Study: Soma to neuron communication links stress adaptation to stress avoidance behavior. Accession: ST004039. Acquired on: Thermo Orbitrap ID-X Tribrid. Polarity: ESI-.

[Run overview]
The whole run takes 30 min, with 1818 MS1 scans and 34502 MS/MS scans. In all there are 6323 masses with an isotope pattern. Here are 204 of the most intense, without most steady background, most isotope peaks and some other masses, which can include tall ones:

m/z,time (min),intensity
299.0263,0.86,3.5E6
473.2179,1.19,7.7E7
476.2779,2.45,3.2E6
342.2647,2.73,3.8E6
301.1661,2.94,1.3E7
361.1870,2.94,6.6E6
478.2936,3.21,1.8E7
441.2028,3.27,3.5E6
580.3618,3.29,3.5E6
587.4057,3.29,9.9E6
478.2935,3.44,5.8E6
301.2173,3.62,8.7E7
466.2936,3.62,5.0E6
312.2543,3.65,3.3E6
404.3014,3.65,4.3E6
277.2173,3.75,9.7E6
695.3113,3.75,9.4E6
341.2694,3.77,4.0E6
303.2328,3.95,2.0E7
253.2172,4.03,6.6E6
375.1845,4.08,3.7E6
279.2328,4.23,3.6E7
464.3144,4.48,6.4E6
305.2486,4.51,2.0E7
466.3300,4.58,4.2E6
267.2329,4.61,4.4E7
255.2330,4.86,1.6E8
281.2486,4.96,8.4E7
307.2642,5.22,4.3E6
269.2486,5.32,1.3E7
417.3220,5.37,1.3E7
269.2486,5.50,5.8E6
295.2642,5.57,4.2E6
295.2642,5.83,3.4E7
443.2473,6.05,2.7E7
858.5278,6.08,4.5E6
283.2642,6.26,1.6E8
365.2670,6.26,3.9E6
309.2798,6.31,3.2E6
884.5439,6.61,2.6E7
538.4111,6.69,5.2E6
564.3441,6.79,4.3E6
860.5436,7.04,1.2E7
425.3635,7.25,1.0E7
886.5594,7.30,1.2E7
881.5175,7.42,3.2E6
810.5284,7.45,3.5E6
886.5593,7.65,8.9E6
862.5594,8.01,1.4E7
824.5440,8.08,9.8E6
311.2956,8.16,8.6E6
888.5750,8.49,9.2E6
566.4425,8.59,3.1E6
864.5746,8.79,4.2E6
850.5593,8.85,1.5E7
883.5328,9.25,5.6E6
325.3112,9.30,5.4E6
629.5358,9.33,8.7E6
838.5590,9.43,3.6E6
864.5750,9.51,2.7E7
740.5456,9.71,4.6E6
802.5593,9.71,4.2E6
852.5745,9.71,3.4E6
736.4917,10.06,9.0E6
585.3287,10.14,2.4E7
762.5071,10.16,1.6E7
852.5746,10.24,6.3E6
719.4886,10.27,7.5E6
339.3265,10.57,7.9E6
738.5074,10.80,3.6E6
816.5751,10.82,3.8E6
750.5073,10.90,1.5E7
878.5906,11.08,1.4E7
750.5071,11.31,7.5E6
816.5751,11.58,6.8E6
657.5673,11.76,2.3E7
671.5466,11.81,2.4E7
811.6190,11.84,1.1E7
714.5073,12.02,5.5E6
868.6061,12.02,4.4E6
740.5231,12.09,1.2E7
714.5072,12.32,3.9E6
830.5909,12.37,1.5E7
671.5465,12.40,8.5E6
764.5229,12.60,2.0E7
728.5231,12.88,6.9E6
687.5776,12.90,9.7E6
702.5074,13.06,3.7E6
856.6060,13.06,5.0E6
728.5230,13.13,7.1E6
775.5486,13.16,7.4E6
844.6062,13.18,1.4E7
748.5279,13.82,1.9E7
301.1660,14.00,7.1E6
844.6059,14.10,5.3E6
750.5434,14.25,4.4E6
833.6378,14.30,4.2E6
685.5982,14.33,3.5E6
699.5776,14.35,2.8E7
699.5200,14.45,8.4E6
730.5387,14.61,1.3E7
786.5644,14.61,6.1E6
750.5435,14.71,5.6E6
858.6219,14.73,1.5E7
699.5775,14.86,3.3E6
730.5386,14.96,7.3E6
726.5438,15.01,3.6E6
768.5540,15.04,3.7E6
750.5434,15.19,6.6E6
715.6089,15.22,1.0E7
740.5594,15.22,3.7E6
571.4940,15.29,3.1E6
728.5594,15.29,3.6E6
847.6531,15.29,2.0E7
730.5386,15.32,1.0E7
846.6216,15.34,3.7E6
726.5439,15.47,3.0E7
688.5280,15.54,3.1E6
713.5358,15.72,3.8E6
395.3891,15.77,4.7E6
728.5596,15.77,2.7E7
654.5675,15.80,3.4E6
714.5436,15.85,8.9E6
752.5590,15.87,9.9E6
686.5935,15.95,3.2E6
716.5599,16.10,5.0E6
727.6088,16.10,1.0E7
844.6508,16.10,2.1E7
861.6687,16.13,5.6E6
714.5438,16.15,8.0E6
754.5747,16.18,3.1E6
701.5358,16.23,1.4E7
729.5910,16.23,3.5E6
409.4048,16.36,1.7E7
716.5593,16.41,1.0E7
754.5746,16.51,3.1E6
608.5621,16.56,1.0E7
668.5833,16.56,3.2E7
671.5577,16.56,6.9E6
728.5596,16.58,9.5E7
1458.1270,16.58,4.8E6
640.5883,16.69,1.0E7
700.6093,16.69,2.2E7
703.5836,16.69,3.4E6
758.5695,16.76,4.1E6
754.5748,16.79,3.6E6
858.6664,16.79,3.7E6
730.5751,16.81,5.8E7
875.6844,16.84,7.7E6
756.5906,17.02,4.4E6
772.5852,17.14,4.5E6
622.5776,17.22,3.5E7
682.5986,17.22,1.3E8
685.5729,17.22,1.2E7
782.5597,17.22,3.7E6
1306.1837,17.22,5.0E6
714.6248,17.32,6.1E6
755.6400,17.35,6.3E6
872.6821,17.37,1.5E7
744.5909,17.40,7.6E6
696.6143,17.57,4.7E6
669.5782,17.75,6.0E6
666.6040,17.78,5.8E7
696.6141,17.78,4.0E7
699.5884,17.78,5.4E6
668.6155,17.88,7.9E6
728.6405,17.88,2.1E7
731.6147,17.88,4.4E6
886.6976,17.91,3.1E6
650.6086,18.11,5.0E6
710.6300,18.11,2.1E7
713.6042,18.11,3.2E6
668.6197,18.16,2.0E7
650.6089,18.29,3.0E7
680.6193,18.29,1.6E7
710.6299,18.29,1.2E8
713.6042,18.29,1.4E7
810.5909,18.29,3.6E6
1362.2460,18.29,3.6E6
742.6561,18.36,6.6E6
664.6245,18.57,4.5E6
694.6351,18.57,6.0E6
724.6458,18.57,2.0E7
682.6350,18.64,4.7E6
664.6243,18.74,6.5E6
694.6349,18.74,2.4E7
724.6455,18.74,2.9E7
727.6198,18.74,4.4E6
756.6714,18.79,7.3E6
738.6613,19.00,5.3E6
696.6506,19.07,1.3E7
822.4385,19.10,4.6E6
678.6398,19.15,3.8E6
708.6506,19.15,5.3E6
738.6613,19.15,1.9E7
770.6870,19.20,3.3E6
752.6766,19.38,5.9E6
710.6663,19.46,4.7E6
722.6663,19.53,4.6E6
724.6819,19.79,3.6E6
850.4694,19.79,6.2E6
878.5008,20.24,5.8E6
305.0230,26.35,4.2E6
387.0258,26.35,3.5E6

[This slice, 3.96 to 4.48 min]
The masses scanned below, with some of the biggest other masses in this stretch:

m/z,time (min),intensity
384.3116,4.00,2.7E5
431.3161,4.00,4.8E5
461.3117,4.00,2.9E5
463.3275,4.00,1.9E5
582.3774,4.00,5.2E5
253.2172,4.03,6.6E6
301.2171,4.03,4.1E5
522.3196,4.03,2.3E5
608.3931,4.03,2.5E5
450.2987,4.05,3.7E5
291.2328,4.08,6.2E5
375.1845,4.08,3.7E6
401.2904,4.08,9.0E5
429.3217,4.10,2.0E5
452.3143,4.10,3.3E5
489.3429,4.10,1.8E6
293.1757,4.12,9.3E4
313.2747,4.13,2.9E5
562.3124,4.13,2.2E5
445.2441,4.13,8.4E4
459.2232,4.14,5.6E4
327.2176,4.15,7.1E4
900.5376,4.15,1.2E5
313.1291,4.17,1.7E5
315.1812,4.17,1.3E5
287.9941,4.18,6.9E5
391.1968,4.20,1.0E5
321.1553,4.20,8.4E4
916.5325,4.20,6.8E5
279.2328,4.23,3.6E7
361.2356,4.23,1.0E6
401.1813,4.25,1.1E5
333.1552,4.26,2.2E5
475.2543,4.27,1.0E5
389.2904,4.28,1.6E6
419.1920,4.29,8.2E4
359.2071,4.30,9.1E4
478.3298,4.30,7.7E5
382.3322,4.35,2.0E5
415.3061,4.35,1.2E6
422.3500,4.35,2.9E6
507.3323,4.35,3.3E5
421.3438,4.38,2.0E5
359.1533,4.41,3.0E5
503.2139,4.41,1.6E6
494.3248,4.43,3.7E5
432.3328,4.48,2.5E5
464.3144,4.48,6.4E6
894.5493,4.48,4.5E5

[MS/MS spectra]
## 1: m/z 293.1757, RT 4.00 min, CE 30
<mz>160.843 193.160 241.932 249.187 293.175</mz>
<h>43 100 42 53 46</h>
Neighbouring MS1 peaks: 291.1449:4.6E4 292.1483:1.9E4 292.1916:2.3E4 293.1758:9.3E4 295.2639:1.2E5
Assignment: Assigned ions: 249.187 C16H25O2-, 193.160 C13H21O-. C17H25O4-; most likely C17H26O4 as [M-H]-. No structure assigned.

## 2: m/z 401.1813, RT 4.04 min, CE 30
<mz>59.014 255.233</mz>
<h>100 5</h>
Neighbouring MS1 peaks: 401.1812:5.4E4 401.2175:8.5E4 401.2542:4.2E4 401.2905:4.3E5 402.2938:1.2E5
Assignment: Ion formula probably C19H29O9-. The spectrum may be mixed.

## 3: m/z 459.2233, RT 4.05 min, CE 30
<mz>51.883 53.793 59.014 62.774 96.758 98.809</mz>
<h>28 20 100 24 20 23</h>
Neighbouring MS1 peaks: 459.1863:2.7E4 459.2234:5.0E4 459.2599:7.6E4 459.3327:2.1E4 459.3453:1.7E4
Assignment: Ion formula probably C22H35O10-. This ion alone may not settle the call. Some main peaks are unassigned, so the spectrum may be mixed. The spectrum may be mixed.

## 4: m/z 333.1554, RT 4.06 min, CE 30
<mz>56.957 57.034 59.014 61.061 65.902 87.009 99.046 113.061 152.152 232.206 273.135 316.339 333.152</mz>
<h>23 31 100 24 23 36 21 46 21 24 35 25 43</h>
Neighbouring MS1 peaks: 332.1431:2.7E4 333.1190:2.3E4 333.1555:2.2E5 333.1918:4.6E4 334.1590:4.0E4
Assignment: Ion formula probably C15H25O8-.

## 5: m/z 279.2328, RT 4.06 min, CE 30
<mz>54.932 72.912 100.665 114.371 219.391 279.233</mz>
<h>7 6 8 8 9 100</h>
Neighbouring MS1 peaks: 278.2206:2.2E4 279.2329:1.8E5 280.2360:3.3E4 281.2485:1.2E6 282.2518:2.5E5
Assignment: Ion formula probably C18H31O2-. This scan alone may not settle the call.

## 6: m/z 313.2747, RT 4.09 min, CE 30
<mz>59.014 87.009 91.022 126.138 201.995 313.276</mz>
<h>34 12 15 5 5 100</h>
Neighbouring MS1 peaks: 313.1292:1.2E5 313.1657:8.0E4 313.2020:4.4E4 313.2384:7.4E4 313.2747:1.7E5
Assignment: Ion formula probably C19H37O3-. This scan alone may not settle the call. The spectrum may be mixed.

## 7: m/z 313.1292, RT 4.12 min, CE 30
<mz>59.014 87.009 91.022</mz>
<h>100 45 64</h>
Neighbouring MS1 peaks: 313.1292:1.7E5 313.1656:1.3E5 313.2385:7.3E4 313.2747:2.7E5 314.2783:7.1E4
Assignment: Ion formula probably C15H21O7-. This ion alone may not settle the call. The spectrum may be mixed.

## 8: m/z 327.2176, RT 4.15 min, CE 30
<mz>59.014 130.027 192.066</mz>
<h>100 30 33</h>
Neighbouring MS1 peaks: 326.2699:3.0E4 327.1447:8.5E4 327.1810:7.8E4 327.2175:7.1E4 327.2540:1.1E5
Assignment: Ion formula probably C18H31O5-. The spectrum may be mixed.

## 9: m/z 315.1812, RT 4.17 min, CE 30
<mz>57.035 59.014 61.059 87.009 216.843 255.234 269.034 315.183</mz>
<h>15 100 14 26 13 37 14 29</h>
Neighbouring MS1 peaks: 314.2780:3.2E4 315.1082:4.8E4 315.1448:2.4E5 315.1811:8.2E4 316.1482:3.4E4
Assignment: Ion formula probably C16H27O6-. The spectrum may be mixed.

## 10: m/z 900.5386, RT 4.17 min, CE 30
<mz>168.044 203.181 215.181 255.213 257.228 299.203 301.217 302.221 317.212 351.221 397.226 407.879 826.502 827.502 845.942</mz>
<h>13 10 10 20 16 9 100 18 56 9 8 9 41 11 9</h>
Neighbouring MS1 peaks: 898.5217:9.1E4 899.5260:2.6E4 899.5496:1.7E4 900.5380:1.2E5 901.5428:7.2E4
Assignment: Peaks explained: 826.502 C47H73NO9P-, 317.212 C20H29O3-, 301.217 C20H29O2-. Lipid PC 40:10;O (C48H76NO9P, [M+CH3COO]-); chains and positions are not fixed.

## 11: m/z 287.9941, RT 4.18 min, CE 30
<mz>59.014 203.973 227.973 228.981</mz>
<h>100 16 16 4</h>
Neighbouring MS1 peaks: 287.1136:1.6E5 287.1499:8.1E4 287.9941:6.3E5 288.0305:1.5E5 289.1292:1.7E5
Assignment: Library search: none. Candidate ion formulas, none certain: C8H8N3O5P2- 0.65; C6H11NO8PS- 0.16. If right, neutral C8H9N3O5P2, [M-H]-. Mass differences fit C2H4O2 to 227.973.

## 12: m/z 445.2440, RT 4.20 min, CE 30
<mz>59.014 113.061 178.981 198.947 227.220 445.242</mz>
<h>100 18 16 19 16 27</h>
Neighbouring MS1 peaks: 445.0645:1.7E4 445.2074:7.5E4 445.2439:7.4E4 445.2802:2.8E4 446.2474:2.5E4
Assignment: Ion formula probably C22H37O9-. This scan alone may not settle the call. The spectrum may be mixed.

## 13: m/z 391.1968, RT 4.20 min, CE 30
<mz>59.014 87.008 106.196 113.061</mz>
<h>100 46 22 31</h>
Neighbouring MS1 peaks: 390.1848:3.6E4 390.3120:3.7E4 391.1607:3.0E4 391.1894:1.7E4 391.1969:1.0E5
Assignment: Ion formula probably C18H31O9-.

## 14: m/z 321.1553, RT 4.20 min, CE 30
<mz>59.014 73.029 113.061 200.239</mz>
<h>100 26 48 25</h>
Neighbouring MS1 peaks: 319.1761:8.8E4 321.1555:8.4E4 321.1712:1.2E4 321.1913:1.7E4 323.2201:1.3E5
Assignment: Ion formula probably C14H25O8-.

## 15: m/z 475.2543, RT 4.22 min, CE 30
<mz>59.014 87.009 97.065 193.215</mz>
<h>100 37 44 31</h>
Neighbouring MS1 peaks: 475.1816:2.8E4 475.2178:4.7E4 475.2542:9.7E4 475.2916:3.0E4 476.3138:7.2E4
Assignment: Ion formula probably C23H39O10-. This scan alone may not settle the call. The spectrum may be mixed.

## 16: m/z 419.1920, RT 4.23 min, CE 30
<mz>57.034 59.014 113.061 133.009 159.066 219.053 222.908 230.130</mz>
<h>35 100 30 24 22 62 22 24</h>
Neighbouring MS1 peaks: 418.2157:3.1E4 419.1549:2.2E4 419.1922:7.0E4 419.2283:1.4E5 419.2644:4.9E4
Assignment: Ion formula probably C19H31O10-. This scan alone may not settle the call. The spectrum may be mixed.

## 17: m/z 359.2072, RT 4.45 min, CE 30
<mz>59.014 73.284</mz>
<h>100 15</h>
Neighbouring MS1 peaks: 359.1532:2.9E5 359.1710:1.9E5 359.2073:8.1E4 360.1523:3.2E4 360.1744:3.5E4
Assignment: The ion is C18H31O7-. This scan alone may not settle the call. The spectrum may be mixed.

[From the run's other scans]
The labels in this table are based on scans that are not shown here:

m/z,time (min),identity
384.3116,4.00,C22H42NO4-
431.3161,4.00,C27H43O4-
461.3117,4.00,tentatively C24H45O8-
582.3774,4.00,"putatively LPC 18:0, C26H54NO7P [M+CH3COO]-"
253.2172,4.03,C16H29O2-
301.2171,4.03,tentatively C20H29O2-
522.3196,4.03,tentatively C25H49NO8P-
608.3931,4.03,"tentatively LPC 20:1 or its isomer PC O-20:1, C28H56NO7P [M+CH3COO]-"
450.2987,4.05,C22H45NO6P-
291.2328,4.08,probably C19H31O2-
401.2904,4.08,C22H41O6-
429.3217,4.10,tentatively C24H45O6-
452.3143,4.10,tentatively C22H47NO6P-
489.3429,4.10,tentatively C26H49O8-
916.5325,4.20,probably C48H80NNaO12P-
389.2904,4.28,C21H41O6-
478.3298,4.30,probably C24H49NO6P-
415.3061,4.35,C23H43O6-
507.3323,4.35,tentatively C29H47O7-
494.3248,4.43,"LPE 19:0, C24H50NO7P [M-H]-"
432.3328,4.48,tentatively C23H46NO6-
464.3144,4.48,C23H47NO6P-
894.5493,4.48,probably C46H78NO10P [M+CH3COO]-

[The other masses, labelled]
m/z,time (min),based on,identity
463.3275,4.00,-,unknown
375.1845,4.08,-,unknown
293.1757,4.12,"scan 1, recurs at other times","probably C17H26O4 [M-H]- (perhaps background, or a peak's tail)"
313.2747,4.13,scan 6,tentatively C19H37O3- (the spectrum may be mixed)
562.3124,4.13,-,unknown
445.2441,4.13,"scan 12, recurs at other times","tentatively C22H37O9- (the spectrum may be mixed) (perhaps background, or a peak's tail)"
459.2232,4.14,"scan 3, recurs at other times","tentatively C22H35O10- (the spectrum may be mixed) (perhaps background, or a peak's tail)"
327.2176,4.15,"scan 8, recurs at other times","tentatively C18H31O5- (the spectrum may be mixed) (perhaps background, or a peak's tail)"
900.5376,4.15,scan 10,"PC 40:10;O, C48H76NO9P [M+CH3COO]-"
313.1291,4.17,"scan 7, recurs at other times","tentatively C15H21O7- (the spectrum may be mixed) (perhaps background, or a peak's tail)"
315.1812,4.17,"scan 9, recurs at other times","tentatively C16H27O6- (the spectrum may be mixed) (perhaps background, or a peak's tail)"
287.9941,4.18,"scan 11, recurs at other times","unknown (perhaps background, or a peak's tail)"
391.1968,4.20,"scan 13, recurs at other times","tentatively C18H31O9- (perhaps background, or a peak's tail)"
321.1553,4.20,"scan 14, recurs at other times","tentatively C14H25O8- (perhaps background, or a peak's tail)"
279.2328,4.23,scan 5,tentatively C18H31O2-
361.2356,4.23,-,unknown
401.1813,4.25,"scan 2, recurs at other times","tentatively C19H29O9- (the spectrum may be mixed) (perhaps background, or a peak's tail)"
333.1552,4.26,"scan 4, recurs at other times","tentatively C15H25O8- (perhaps background, or a peak's tail)"
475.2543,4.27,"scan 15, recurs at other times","tentatively C23H39O10- (the spectrum may be mixed) (perhaps background, or a peak's tail)"
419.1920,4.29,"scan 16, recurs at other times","tentatively C19H31O10- (the spectrum may be mixed) (perhaps background, or a peak's tail)"
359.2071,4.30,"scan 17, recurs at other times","probably C18H31O7- (the spectrum may be mixed) (perhaps background, or a peak's tail)"
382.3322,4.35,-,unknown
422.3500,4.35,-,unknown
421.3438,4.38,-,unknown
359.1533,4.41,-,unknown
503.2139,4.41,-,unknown